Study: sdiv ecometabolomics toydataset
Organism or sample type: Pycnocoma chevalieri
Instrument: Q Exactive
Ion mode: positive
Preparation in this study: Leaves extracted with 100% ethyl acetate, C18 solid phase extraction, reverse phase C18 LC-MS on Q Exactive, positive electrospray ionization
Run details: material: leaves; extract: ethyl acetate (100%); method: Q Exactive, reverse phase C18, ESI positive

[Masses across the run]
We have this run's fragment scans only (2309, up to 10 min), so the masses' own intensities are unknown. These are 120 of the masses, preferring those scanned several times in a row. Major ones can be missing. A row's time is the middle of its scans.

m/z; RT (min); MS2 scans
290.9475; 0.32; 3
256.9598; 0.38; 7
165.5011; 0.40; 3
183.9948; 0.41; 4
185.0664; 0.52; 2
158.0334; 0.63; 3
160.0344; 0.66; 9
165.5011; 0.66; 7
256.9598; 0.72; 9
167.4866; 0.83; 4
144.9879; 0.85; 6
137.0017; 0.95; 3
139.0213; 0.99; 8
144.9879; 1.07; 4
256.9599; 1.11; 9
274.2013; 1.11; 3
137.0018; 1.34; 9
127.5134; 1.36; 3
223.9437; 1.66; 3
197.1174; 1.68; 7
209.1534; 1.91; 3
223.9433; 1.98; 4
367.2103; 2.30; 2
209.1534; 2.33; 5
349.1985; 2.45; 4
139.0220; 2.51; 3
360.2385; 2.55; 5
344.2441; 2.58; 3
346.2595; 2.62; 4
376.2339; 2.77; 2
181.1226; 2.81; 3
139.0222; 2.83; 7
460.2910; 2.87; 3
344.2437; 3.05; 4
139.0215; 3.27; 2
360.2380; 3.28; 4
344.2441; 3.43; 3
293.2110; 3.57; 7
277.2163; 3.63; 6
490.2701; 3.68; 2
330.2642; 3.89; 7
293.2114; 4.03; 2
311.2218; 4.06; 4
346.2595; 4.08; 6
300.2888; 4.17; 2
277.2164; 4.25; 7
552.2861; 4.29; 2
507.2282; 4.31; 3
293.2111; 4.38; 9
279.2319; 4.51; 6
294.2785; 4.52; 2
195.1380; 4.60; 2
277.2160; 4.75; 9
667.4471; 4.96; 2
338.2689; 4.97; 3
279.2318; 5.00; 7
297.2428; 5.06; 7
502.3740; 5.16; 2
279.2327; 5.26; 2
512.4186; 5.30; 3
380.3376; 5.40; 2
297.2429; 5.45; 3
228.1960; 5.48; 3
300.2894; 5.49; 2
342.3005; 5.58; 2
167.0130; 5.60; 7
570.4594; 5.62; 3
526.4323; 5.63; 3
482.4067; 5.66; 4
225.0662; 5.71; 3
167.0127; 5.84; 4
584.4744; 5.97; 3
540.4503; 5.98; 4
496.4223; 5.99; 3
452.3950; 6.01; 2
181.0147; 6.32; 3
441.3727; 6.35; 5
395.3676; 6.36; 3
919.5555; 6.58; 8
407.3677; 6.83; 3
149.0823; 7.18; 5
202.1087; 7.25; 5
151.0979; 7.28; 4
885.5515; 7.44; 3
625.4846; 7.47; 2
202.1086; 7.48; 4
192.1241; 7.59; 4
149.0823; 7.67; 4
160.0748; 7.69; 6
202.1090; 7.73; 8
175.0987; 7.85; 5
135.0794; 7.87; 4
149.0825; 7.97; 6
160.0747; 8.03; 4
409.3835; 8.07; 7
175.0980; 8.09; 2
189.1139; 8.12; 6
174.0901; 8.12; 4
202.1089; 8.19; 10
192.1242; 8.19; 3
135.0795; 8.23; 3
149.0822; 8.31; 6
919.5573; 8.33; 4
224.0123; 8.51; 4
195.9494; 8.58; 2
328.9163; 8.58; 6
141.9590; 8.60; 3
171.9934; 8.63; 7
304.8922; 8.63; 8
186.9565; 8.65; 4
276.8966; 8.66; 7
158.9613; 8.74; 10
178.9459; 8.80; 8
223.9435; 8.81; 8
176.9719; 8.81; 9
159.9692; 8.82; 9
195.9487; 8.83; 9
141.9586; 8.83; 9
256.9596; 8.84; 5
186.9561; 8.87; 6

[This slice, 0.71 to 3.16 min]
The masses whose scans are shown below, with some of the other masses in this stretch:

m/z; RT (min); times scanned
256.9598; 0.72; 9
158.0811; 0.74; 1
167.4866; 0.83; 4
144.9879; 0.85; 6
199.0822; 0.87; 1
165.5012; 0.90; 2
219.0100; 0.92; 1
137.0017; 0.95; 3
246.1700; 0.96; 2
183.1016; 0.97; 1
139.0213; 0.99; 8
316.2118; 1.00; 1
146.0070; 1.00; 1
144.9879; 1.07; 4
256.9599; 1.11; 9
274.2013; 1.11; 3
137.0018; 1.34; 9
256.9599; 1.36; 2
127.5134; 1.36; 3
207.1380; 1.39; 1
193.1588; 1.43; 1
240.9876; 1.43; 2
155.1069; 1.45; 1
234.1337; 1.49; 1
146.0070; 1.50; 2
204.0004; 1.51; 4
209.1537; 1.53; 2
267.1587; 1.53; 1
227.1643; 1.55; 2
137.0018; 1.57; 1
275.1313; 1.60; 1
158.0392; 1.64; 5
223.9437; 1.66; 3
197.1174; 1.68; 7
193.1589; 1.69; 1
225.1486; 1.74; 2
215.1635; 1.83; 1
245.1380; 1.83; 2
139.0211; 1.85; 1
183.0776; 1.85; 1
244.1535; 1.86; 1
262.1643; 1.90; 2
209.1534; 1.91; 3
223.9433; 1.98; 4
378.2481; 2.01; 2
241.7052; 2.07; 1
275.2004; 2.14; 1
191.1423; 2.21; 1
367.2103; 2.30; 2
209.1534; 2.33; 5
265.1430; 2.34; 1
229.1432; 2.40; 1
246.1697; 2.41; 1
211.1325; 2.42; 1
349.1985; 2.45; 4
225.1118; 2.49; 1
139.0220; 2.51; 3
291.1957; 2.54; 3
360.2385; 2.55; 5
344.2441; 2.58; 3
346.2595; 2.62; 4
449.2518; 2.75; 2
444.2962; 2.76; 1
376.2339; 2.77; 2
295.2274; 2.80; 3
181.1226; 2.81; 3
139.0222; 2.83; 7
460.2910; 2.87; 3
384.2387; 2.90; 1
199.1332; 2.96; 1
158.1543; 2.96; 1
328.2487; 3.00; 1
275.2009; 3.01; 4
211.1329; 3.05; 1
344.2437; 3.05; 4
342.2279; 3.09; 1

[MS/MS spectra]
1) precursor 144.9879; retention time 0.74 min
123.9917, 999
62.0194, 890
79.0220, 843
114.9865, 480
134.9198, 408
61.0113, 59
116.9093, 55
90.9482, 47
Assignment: Reads as inorganic or metal-containing ion. This scan alone may not settle the call.

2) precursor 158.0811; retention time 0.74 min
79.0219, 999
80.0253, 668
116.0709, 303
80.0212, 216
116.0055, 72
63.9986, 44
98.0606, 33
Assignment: Likely formula C7H11NO3 ([M+H]+, ion C7H12NO3+). Much of the strong signal is not assigned to this ion.

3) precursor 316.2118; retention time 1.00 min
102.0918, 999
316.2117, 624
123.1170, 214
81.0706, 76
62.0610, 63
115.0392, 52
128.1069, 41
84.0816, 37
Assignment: Likely formula C16H29NO5 ([M+H]+, ion C16H30NO5+).
Assigned peaks:
62.0610 C2H8NO+
81.0706 C6H9+
102.0918 C5H12NO+
115.0392 C5H7O3+
123.1170 C9H15+
128.1069 C7H14NO+
316.2117 C16H30NO5+ (precursor)
Possible structures for C16H29NO5 [M+H]+ (probability):
COC(=O)CCC(=O)OCCN1C(C)(C)CC(O)CC1(C)C: 11%
CC1(C)CC(OC(=O)CCCC(=O)O)CC(C)(C)N1CCO (in silico): 3%
COC(=O)CCC(=O)OC1CC(C)(C)N(CCO)C(C)(C)C1 (in silico): 3%
something else: 83%

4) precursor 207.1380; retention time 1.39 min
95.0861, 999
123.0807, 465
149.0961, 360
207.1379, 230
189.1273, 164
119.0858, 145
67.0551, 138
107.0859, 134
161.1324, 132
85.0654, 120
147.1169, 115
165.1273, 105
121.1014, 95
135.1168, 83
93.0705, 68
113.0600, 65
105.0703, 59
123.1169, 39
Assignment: Composition C13H19O2+; not identified further.
Assigned peaks:
67.0551 C5H7+
85.0654 C5H9O+
93.0705 C7H9+
95.0861 C7H11+
105.0703 C8H9+
107.0859 C8H11+
113.0600 C6H9O2+ (loss of C7H10)
119.0858 C9H11+ (loss of C4H8O2)
121.1014 C9H13+ (loss of C4H6O2)
123.0807 C8H11O+ (loss of C5H8O)
135.1168 C10H15+ (loss of C3H4O2)
147.1169 C11H15+ (loss of C2H4O2)
149.0961 C10H13O+ (loss of C3H6O)
161.1324 C12H17+ (loss of CH2O2)
165.1273 C11H17O+ (loss of C2H2O)
189.1273 C13H17O+ (loss of H2O)
207.1379 C13H19O2+ (precursor)
Possible structures for C13H18O2 [M+H]+ (probability):
4-Oxo-b-ionone, CC(=O)C=CC1=C(C)C(=O)CCC1(C)C: 8%
3,5,5-trimethyl-4-[(E)-3-oxobut-1-enyl]cyclohex-2-en-1-one, CC(=O)C=CC1C(C)=CC(=O)CC1(C)C: 5%
something else: 87%

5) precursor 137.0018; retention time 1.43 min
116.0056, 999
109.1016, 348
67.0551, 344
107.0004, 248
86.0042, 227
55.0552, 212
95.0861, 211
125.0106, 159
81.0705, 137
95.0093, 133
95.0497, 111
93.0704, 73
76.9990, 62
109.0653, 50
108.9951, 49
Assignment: No annotation.

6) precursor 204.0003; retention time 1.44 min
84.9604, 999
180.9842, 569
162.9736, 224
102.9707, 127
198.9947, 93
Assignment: Reads as inorganic or metal-containing ion.

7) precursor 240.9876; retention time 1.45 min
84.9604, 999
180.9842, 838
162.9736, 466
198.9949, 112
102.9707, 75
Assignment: Reads as inorganic or metal-containing ion.

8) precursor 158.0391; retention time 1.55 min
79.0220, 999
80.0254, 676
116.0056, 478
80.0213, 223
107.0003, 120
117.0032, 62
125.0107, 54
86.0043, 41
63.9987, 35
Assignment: Ion formula probably C4H13O2S2+. What was isolated is the M+1 isotope of that ion.

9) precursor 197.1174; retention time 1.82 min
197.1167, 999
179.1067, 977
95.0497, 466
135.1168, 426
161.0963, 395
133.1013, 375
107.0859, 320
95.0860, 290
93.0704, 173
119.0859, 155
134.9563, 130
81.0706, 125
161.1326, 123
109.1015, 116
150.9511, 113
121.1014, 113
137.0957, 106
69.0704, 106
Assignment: [M+H]+ of C11H16O3. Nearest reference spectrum Loliolide, CC1(C)CC(O)CC2(C)OC(=O)C=C12; the fit is partial, so an isomer is as likely.
Assigned peaks:
81.0706 C6H9+
93.0704 C7H9+
95.0497 C6H7O+
95.0860 C7H11+
107.0859 C8H11+ (loss of C3H6O3)
109.1015 C8H13+ (loss of C3H4O3)
119.0859 C9H11+ (loss of C2H6O3)
133.1013 C10H13+ (loss of CH2O2 + H2O)
135.1168 C10H15+ (loss of CH2O3)
137.0957 C9H13O+ (loss of C2H4O2)
161.0963 C11H13O+ (loss of 2 H2O)
179.1067 C11H15O2+ (loss of H2O)
197.1167 C11H17O3+ (precursor)

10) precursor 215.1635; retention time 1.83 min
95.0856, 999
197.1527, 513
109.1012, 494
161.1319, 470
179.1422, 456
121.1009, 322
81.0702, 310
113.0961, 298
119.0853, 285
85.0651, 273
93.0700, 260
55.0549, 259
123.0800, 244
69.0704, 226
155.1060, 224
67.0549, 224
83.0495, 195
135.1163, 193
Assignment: Likely formula C12H22O3 ([M+H]+, ion C12H23O3+).
Assigned peaks:
55.0549 C4H7+
67.0549 C5H7+
69.0704 C5H9+
81.0702 C6H9+
83.0495 C5H7O+
85.0651 C5H9O+
93.0700 C7H9+
95.0856 C7H11+
109.1012 C8H13+
113.0961 C7H13O+
119.0853 C9H11+
121.1009 C9H13+
135.1163 C10H15+
155.1060 C9H15O2+ (loss of C3H8O)
161.1319 C12H17+ (loss of 3 H2O)

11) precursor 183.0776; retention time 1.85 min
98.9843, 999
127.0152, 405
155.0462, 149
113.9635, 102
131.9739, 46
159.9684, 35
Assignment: C6H15O4P, seen as [M+H]+; assigned to Triethyl phosphate, CCOP(=O)(OCC)OCC.
Assigned peaks:
98.9843 H4O4P+ (loss of C6H12)
127.0152 C2H8O4P+ (loss of C4H8)
155.0462 C4H12O4P+ (loss of C2H4)
Possible structures for C6H15O4P [M+H]+ (probability):
Triethyl phosphate, CCOP(=O)(OCC)OCC: 97%
something else: 3%

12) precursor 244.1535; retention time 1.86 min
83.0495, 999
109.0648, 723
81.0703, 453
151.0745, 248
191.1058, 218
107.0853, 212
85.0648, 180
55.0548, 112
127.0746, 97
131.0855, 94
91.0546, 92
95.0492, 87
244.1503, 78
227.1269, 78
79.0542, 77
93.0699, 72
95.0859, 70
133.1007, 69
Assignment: Ion formula probably C12H22NO4+.
Assigned peaks:
55.0548 C4H7+
79.0542 C6H7+
81.0703 C6H9+
83.0495 C5H7O+
85.0648 C5H9O+
91.0546 C7H7+
93.0699 C7H9+
95.0492 C6H7O+
95.0859 C7H11+
107.0853 C8H11+
109.0648 C7H9O+
127.0746 C7H11O2+
131.0855 C10H11+
133.1007 C10H13+
227.1269 C12H19O4+ (loss of NH3)

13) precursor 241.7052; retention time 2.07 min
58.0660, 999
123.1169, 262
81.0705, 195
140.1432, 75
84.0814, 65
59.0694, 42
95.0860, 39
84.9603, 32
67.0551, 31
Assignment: Unknown.

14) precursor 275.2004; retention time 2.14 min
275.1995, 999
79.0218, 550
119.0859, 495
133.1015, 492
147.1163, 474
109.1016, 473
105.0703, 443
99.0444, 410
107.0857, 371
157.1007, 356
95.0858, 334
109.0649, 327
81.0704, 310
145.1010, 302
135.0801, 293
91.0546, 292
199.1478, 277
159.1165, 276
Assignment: Composition C18H27O2+; not identified further.
Assigned peaks:
81.0704 C6H9+
91.0546 C7H7+
95.0858 C7H11+
99.0444 C5H7O2+
105.0703 C8H9+
107.0857 C8H11+
109.0649 C7H9O+
109.1016 C8H13+
119.0859 C9H11+
133.1015 C10H13+
135.0801 C9H11O+
145.1010 C11H13+
147.1163 C11H15+
157.1007 C12H13+
159.1165 C12H15+
199.1478 C15H19+ (loss of C3H8O2)
275.1995 C18H27O2+ (precursor)

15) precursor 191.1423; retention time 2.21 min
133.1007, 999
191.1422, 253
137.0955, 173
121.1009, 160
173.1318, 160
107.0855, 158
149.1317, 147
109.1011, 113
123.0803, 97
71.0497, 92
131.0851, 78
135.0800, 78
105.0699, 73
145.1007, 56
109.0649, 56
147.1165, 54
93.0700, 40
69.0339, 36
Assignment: Composition C13H19O+; not identified further.
Assigned peaks:
71.0497 C4H7O+
93.0700 C7H9+ (loss of C6H10O)
105.0699 C8H9+ (loss of C5H10O)
107.0855 C8H11+ (loss of C5H8O)
109.0649 C7H9O+ (loss of C6H10)
109.1011 C8H13+ (loss of C5H6O)
121.1009 C9H13+ (loss of C4H6O)
123.0803 C8H11O+ (loss of C5H8)
131.0851 C10H11+ (loss of C3H8O)
133.1007 C10H13+ (loss of C3H6O)
135.0800 C9H11O+ (loss of C4H8)
137.0955 C9H13O+ (loss of C4H6)
145.1007 C11H13+ (loss of C2H6O)
147.1165 C11H15+ (loss of C2H4O)
173.1318 C13H17+ (loss of H2O)
191.1422 C13H19O+ (precursor)

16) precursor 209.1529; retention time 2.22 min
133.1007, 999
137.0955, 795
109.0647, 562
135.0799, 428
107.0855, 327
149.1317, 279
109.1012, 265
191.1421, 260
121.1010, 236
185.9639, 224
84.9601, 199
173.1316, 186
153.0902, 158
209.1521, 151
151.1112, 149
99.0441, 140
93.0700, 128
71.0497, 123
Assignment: Composition C13H21O2+; not identified further.
Assigned peaks:
71.0497 C4H7O+
93.0700 C7H9+
99.0441 C5H7O2+
107.0855 C8H11+
109.0647 C7H9O+
109.1012 C8H13+
121.1010 C9H13+ (loss of C4H8O2)
133.1007 C10H13+ (loss of C3H8O2)
135.0799 C9H11O+ (loss of C4H10O)
137.0955 C9H13O+ (loss of C4H8O)
151.1112 C10H15O+ (loss of C3H6O)
209.1521 C13H21O2+ (precursor)

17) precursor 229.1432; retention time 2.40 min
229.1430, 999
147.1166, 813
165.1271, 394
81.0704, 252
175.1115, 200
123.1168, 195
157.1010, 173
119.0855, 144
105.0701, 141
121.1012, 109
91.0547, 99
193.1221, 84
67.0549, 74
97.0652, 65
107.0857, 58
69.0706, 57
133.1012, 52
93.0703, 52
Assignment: C12H20O4, seen as [M+H]+: FA 12:2;O2. Only the carbons, unsaturation and extra oxygens of the chain are known.
Assigned peaks:
67.0549 C5H7+
69.0706 C5H9+
81.0704 C6H9+
91.0547 C7H7+
93.0703 C7H9+
97.0652 C6H9O+
105.0701 C8H9+
107.0857 C8H11+
119.0855 C9H11+
121.1012 C9H13+
123.1168 C9H15+
133.1012 C10H13+
147.1166 C11H15+
157.1010 C12H13+
165.1271 C11H17O+ (loss of CH2O2 + H2O)
175.1115 C12H15O+ (loss of 3 H2O)
193.1221 C12H17O2+ (loss of 2 H2O)
229.1430 C12H21O4+ (precursor)

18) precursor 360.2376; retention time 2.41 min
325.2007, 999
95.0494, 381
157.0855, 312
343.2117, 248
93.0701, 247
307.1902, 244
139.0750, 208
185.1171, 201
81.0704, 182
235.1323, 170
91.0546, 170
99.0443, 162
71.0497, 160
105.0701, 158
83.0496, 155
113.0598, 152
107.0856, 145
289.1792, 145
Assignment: Composition C18H34NO6+; not identified further.
Assigned peaks:
71.0497 C4H7O+
81.0704 C6H9+
83.0496 C5H7O+
91.0546 C7H7+
93.0701 C7H9+
95.0494 C6H7O+
99.0443 C5H7O2+
105.0701 C8H9+
107.0856 C8H11+
113.0598 C6H9O2+
139.0750 C8H11O2+
157.0855 C8H13O3+
185.1171 C10H17O3+
289.1792 C18H25O3+
307.1902 C18H27O4+ (loss of 2 H2O + NH3)
325.2007 C18H29O5+ (loss of H2O + NH3)
343.2117 C18H31O6+ (loss of NH3)

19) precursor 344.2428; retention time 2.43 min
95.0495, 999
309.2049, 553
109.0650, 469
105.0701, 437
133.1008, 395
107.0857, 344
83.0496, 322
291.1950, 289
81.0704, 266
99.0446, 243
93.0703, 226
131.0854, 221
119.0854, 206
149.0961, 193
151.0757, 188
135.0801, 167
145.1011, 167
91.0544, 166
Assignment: Likely formula C18H30O5 ([M+NH4]+, ion C18H34NO5+).
Assigned peaks:
81.0704 C6H9+
83.0496 C5H7O+
91.0544 C7H7+
93.0703 C7H9+
95.0495 C6H7O+
99.0446 C5H7O2+
105.0701 C8H9+
107.0857 C8H11+
109.0650 C7H9O+
119.0854 C9H11+
131.0854 C10H11+
133.1008 C10H13+
135.0801 C9H11O+
145.1011 C11H13+
149.0961 C10H13O+
151.0757 C9H11O2+
291.1950 C18H27O3+ (loss of 2 H2O + NH3)
309.2049 C18H29O4+ (loss of H2O + NH3)

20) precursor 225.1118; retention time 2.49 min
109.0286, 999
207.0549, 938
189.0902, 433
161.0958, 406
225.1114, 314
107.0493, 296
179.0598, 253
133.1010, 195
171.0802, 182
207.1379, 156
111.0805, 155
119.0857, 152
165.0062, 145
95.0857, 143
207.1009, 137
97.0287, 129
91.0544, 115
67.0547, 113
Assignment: Likely formula C12H16O4 ([M+H]+, ion C12H17O4+).
Assigned peaks:
67.0547 C5H7+
91.0544 C7H7+
95.0857 C7H11+
97.0287 C5H5O2+
107.0493 C7H7O+
109.0286 C6H5O2+
111.0805 C7H11O+
119.0857 C9H11+
133.1010 C10H13+ (loss of C2H4O4)
161.0958 C11H13O+ (loss of CH2O2 + H2O)
171.0802 C12H11O+ (loss of 3 H2O)
207.1009 C12H15O3+ (loss of H2O)
225.1114 C12H17O4+ (precursor)
Possible structures for C12H16O4 [M+H]+ (probability):
7-(2,5-dioxocyclopent-3-en-1-yl)heptanoic acid, O=C(O)CCCCCCC1C(=O)C=CC1=O: 19%
something else: 81%

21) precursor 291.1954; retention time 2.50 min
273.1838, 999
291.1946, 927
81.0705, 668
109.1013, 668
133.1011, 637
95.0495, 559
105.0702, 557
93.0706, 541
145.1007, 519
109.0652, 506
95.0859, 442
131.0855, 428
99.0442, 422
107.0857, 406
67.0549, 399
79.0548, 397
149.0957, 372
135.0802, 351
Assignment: Composition C18H27O3+; not identified further.
Assigned peaks:
67.0549 C5H7+
79.0548 C6H7+
81.0705 C6H9+
93.0706 C7H9+
95.0495 C6H7O+
95.0859 C7H11+
99.0442 C5H7O2+
105.0702 C8H9+
107.0857 C8H11+
109.0652 C7H9O+
109.1013 C8H13+
131.0855 C10H11+
133.1011 C10H13+
135.0802 C9H11O+
145.1007 C11H13+
149.0957 C10H13O+
273.1838 C18H25O2+ (loss of H2O)
291.1946 C18H27O3+ (precursor)

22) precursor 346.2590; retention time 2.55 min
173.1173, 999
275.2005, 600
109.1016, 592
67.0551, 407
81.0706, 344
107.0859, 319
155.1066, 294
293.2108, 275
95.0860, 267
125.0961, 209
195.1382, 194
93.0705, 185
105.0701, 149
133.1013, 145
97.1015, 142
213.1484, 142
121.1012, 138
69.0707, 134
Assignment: Likely formula C18H32O5 ([M+NH4]+, ion C18H36NO5+).
Assigned peaks:
67.0551 C5H7+
69.0707 C5H9+
81.0706 C6H9+
93.0705 C7H9+
95.0860 C7H11+
97.1015 C7H13+
105.0701 C8H9+
107.0859 C8H11+
109.1016 C8H13+
121.1012 C9H13+
125.0961 C8H13O+
133.1013 C10H13+
155.1066 C9H15O2+
173.1173 C9H17O3+
213.1484 C12H21O3+
275.2005 C18H27O2+
293.2108 C18H29O3+ (loss of 2 H2O + NH3)

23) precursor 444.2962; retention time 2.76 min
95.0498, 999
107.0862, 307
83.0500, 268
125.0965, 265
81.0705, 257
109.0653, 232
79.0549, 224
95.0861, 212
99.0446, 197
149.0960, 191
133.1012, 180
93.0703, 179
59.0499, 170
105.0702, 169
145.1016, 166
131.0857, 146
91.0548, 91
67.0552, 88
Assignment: Likely formula C23H38O7 ([M+NH4]+, ion C23H42NO7+).
Assigned peaks:
59.0499 C3H7O+
67.0552 C5H7+
79.0549 C6H7+
81.0705 C6H9+
83.0500 C5H7O+
91.0548 C7H7+
93.0703 C7H9+
95.0498 C6H7O+
95.0861 C7H11+
99.0446 C5H7O2+
105.0702 C8H9+
107.0862 C8H11+
109.0653 C7H9O+
125.0965 C8H13O+
131.0857 C10H11+
133.1012 C10H13+
145.1016 C11H13+
149.0960 C10H13O+

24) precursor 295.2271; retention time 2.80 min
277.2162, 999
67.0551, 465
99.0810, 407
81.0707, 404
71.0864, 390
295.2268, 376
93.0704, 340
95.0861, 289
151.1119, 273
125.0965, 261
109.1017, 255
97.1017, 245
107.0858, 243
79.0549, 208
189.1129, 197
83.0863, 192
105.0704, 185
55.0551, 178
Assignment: Composition C18H31O3+; not identified further.
Assigned peaks:
55.0551 C4H7+
67.0551 C5H7+
71.0864 C5H11+
79.0549 C6H7+
81.0707 C6H9+
83.0863 C6H11+
93.0704 C7H9+
95.0861 C7H11+
97.1017 C7H13+
99.0810 C6H11O+
105.0704 C8H9+
107.0858 C8H11+
109.1017 C8H13+
125.0965 C8H13O+
151.1119 C10H15O+
277.2162 C18H29O2+ (loss of H2O)
295.2268 C18H31O3+ (precursor)

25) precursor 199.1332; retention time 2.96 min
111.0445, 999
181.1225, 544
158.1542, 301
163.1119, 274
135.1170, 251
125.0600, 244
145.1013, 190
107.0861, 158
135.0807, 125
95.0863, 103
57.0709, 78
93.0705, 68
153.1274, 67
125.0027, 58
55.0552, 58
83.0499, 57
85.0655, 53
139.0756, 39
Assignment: Likely formula C11H18O3 ([M+H]+, ion C11H19O3+).
Assigned peaks:
55.0552 C4H7+
57.0709 C4H9+
83.0499 C5H7O+
85.0655 C5H9O+
93.0705 C7H9+
95.0863 C7H11+
107.0861 C8H11+ (loss of C3H8O3)
111.0445 C6H7O2+ (loss of C5H12O)
125.0600 C7H9O2+ (loss of C4H10O)
135.0807 C9H11O+
135.1170 C10H15+ (loss of CH2O2 + H2O)
145.1013 C11H13+ (loss of 3 H2O)
153.1274 C10H17O+ (loss of CH2O2)
163.1119 C11H15O+ (loss of 2 H2O)
181.1225 C11H17O2+ (loss of H2O)

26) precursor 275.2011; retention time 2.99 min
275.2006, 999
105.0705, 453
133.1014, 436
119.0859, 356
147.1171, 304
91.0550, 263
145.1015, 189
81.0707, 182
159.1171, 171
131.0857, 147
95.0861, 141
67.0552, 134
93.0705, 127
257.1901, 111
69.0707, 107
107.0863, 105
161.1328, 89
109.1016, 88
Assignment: Composition C18H27O2+; not identified further.
Assigned peaks:
67.0552 C5H7+
69.0707 C5H9+
81.0707 C6H9+
91.0550 C7H7+
93.0705 C7H9+
95.0861 C7H11+
105.0705 C8H9+
107.0863 C8H11+
109.1016 C8H13+
119.0859 C9H11+
131.0857 C10H11+
133.1014 C10H13+
145.1015 C11H13+
147.1171 C11H15+
159.1171 C12H15+
161.1328 C12H17+
257.1901 C18H25O+ (loss of H2O)
275.2006 C18H27O2+ (precursor)

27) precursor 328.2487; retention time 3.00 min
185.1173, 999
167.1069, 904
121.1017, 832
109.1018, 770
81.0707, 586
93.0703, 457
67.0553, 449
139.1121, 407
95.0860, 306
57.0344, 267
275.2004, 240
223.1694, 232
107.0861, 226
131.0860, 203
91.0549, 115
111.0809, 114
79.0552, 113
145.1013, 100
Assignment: Likely formula C18H30O4 ([M+NH4]+, ion C18H34NO4+).
Assigned peaks:
57.0344 C3H5O+
67.0553 C5H7+
79.0552 C6H7+
81.0707 C6H9+
91.0549 C7H7+
93.0703 C7H9+
95.0860 C7H11+
107.0861 C8H11+
109.1018 C8H13+
111.0809 C7H11O+
121.1017 C9H13+
131.0860 C10H11+
139.1121 C9H15O+
145.1013 C11H13+
167.1069 C10H15O2+
185.1173 C10H17O3+
223.1694 C14H23O2+
275.2004 C18H27O2+ (loss of 2 H2O + NH3)

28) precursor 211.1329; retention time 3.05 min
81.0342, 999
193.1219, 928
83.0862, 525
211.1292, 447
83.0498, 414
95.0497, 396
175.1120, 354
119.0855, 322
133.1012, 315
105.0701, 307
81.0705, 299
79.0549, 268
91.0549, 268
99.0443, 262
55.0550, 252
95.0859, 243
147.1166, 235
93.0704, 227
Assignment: Composition C12H19O3+; not identified further.
Assigned peaks:
55.0550 C4H7+
79.0549 C6H7+
81.0342 C5H5O+
81.0705 C6H9+
83.0498 C5H7O+
83.0862 C6H11+
91.0549 C7H7+
93.0704 C7H9+
95.0497 C6H7O+
95.0859 C7H11+
99.0443 C5H7O2+
105.0701 C8H9+
119.0855 C9H11+ (loss of C3H8O3)
133.1012 C10H13+ (loss of C2H6O3)
147.1166 C11H15+ (loss of CH2O2 + H2O)
175.1120 C12H15O+ (loss of 2 H2O)
193.1219 C12H17O2+ (loss of H2O)

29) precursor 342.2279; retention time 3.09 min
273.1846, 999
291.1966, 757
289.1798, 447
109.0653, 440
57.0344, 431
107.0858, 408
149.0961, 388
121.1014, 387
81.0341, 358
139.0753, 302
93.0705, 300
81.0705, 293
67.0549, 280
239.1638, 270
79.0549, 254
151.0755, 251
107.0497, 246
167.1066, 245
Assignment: Likely formula C18H28O5 ([M+NH4]+, ion C18H32NO5+).
Assigned peaks:
57.0344 C3H5O+
67.0549 C5H7+
79.0549 C6H7+
81.0341 C5H5O+
81.0705 C6H9+
93.0705 C7H9+
107.0497 C7H7O+
107.0858 C8H11+
109.0653 C7H9O+
121.1014 C9H13+
139.0753 C8H11O2+
149.0961 C10H13O+
151.0755 C9H11O2+
167.1066 C10H15O2+
239.1638 C14H23O3+
289.1798 C18H25O3+ (loss of 2 H2O + NH3)

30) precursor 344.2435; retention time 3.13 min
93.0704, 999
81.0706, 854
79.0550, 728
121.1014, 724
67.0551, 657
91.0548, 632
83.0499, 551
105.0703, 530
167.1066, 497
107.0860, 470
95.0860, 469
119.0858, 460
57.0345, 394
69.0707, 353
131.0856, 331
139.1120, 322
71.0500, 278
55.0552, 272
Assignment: Likely formula C18H30O5 ([M+NH4]+, ion C18H34NO5+).
Assigned peaks:
55.0552 C4H7+
57.0345 C3H5O+
67.0551 C5H7+
69.0707 C5H9+
71.0500 C4H7O+
79.0550 C6H7+
81.0706 C6H9+
83.0499 C5H7O+
91.0548 C7H7+
93.0704 C7H9+
95.0860 C7H11+
105.0703 C8H9+
107.0860 C8H11+
119.0858 C9H11+
121.1014 C9H13+
131.0856 C10H11+
139.1120 C9H15O+
167.1066 C10H15O2+

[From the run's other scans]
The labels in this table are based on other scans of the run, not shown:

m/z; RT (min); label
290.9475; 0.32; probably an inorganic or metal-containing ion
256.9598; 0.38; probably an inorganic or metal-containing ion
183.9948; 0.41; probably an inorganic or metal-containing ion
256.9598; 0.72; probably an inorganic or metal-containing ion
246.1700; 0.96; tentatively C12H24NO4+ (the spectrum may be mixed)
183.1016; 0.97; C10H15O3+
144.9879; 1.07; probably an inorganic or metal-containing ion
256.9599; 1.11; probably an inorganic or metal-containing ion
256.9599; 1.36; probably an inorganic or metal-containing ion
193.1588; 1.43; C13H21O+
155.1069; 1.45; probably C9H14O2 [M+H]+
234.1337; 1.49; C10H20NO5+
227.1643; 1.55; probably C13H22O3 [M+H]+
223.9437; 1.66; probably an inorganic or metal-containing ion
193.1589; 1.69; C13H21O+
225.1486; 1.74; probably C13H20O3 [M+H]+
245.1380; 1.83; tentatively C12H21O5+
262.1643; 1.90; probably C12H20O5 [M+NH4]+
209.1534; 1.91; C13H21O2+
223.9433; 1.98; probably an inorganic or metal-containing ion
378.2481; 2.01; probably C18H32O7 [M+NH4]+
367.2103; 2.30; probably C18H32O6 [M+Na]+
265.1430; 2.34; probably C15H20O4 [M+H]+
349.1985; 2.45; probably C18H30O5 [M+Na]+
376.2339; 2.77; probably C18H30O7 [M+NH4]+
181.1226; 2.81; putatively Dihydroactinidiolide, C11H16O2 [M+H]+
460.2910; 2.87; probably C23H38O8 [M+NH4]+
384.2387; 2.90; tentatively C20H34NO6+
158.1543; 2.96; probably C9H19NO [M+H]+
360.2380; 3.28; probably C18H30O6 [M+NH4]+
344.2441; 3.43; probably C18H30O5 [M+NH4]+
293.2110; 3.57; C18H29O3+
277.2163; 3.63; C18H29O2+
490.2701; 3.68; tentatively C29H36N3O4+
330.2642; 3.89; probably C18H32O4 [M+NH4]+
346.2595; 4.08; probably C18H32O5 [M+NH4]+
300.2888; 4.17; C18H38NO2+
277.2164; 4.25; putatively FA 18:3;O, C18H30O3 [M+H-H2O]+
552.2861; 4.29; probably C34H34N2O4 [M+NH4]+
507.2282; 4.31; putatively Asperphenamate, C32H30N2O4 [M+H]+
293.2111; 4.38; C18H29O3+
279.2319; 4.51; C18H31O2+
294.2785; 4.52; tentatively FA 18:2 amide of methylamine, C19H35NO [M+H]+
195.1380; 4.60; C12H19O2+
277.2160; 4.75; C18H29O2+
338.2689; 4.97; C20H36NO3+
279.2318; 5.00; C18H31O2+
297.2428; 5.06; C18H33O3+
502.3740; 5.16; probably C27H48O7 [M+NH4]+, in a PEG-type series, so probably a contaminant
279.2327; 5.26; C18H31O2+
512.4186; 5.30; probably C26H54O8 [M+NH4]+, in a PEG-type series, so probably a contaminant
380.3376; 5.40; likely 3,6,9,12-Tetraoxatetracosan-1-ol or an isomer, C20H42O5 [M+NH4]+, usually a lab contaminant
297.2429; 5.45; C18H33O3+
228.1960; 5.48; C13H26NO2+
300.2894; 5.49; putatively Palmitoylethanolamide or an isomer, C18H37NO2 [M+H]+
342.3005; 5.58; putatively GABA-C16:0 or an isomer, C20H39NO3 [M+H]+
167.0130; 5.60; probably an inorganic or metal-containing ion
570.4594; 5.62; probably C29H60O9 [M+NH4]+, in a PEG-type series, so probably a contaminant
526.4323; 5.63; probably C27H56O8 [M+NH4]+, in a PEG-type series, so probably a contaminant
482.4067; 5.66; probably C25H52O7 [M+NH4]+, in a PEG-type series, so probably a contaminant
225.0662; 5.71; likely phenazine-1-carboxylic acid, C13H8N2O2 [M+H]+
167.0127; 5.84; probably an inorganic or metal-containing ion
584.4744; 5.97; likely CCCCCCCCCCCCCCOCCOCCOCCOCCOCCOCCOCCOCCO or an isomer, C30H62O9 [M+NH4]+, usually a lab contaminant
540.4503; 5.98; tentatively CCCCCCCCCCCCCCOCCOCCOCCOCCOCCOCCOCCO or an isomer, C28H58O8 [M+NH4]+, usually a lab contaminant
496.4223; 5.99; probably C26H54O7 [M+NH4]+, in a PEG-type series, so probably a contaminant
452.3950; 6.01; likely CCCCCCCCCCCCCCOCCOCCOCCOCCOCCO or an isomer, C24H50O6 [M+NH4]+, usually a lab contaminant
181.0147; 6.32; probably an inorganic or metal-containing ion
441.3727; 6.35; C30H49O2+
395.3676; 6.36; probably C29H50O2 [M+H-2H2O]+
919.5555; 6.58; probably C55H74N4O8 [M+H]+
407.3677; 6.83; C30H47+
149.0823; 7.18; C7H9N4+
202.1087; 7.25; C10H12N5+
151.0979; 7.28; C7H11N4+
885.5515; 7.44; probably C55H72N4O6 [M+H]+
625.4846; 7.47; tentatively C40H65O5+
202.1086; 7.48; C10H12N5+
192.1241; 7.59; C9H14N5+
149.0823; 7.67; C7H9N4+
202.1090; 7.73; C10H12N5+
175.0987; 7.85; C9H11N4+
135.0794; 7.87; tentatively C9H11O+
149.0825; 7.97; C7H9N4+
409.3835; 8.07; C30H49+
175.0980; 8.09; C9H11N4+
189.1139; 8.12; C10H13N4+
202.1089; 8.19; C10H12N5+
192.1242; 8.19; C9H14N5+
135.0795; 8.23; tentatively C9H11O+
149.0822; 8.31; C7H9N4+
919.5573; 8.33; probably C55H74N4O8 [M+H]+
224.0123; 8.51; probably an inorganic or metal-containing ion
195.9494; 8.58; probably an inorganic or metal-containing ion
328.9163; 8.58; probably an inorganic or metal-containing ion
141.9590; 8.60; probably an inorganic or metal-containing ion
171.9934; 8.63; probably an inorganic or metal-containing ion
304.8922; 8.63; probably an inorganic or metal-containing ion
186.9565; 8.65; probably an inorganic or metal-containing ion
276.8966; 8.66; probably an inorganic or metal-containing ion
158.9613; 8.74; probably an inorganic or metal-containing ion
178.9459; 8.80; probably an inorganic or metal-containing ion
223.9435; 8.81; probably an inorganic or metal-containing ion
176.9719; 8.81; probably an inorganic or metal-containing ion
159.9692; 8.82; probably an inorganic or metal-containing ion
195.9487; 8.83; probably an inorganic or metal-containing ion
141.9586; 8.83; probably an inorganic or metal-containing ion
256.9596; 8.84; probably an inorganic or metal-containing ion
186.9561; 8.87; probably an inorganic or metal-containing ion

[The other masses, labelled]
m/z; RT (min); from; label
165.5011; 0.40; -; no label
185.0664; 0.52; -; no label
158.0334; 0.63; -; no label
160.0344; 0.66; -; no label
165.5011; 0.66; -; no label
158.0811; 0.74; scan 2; probably C7H11NO3 [M+H]+ (the spectrum may be mixed)
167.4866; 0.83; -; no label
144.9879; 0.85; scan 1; probably an inorganic or metal-containing ion
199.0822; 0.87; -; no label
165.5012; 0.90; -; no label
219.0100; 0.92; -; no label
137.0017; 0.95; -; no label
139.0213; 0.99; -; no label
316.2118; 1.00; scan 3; probably C16H29NO5 [M+H]+
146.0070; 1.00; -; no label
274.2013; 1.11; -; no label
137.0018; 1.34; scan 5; no label
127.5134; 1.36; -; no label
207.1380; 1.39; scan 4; C13H19O2+
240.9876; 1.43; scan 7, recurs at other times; probably an inorganic or metal-containing ion (perhaps background, or a peak's tail)
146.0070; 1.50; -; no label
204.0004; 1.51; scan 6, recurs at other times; probably an inorganic or metal-containing ion (perhaps background, or a peak's tail)
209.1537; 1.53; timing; probably [M+H-H2O]+ of the molecule that gives 227.1643 (C13H22O3)
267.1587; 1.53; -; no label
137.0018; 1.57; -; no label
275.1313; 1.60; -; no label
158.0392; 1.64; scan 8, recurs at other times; perhaps an isotope peak of C4H13O2S2+ (perhaps background, or a peak's tail)
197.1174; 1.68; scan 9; tentatively Loliolide or an isomer, C11H16O3 [M+H]+
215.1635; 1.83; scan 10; probably C12H22O3 [M+H]+
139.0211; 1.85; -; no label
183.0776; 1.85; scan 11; Triethyl phosphate, C6H15O4P [M+H]+, usually a lab contaminant
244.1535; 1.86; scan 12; tentatively C12H22NO4+
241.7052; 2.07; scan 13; no label
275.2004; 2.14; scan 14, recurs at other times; C18H27O2+ (perhaps background, or a peak's tail)
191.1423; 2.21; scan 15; C13H19O+
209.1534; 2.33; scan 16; C13H21O2+
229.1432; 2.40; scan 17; putatively FA 12:2;O2, C12H20O4 [M+H]+
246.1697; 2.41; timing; probably [M+NH4]+ of the molecule that gives 229.1432 (putatively FA 12:2;O2)
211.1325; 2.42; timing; probably [M+H-H2O]+ of the molecule that gives 229.1432 (putatively FA 12:2;O2)
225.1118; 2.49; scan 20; probably C12H16O4 [M+H]+
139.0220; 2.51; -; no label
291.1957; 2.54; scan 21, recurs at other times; C18H27O3+ (perhaps background, or a peak's tail)
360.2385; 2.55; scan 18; C18H34NO6+
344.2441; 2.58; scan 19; probably C18H30O5 [M+NH4]+
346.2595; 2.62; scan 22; probably C18H32O5 [M+NH4]+
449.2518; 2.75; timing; probably [M+Na]+ of the molecule that gives 444.2962 (C23H38O7)
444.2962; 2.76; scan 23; probably C23H38O7 [M+NH4]+
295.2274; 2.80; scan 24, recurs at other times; C18H31O3+ (perhaps background, or a peak's tail)
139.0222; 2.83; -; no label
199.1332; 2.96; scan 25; probably C11H18O3 [M+H]+
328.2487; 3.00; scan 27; probably C18H30O4 [M+NH4]+
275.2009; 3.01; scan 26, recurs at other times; C18H27O2+ (perhaps background, or a peak's tail)
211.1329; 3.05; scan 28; C12H19O3+
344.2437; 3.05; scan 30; probably C18H30O5 [M+NH4]+
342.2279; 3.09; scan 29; probably C18H28O5 [M+NH4]+
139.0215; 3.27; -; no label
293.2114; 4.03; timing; probably [M+H-2H2O]+ of the molecule that gives 346.2595 (C18H32O5)
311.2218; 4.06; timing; probably [M+H-H2O]+ of the molecule that gives 346.2595 (C18H32O5)
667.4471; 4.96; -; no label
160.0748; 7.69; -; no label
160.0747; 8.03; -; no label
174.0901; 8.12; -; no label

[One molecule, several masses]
- At 1.55 min, 2 masses probably come from one molecule, C13H22O3: 227.1643 [M+H]+ and 209.1537 [M+H-H2O]+.
- At 2.40 min, 3 masses probably come from one molecule, putatively FA 12:2;O2 (C12H20O4): 229.1432 [M+H]+, 246.1697 [M+NH4]+ and 211.1325 [M+H-H2O]+.
- At 2.76 min, 2 masses probably come from one molecule, C23H38O7: 444.2962 [M+NH4]+ and 449.2518 [M+Na]+.
- At 4.08 min, 3 masses probably come from one molecule, C18H32O5: 346.2595 [M+NH4]+, 311.2218 [M+H-H2O]+ and 293.2114 [M+H-2H2O]+.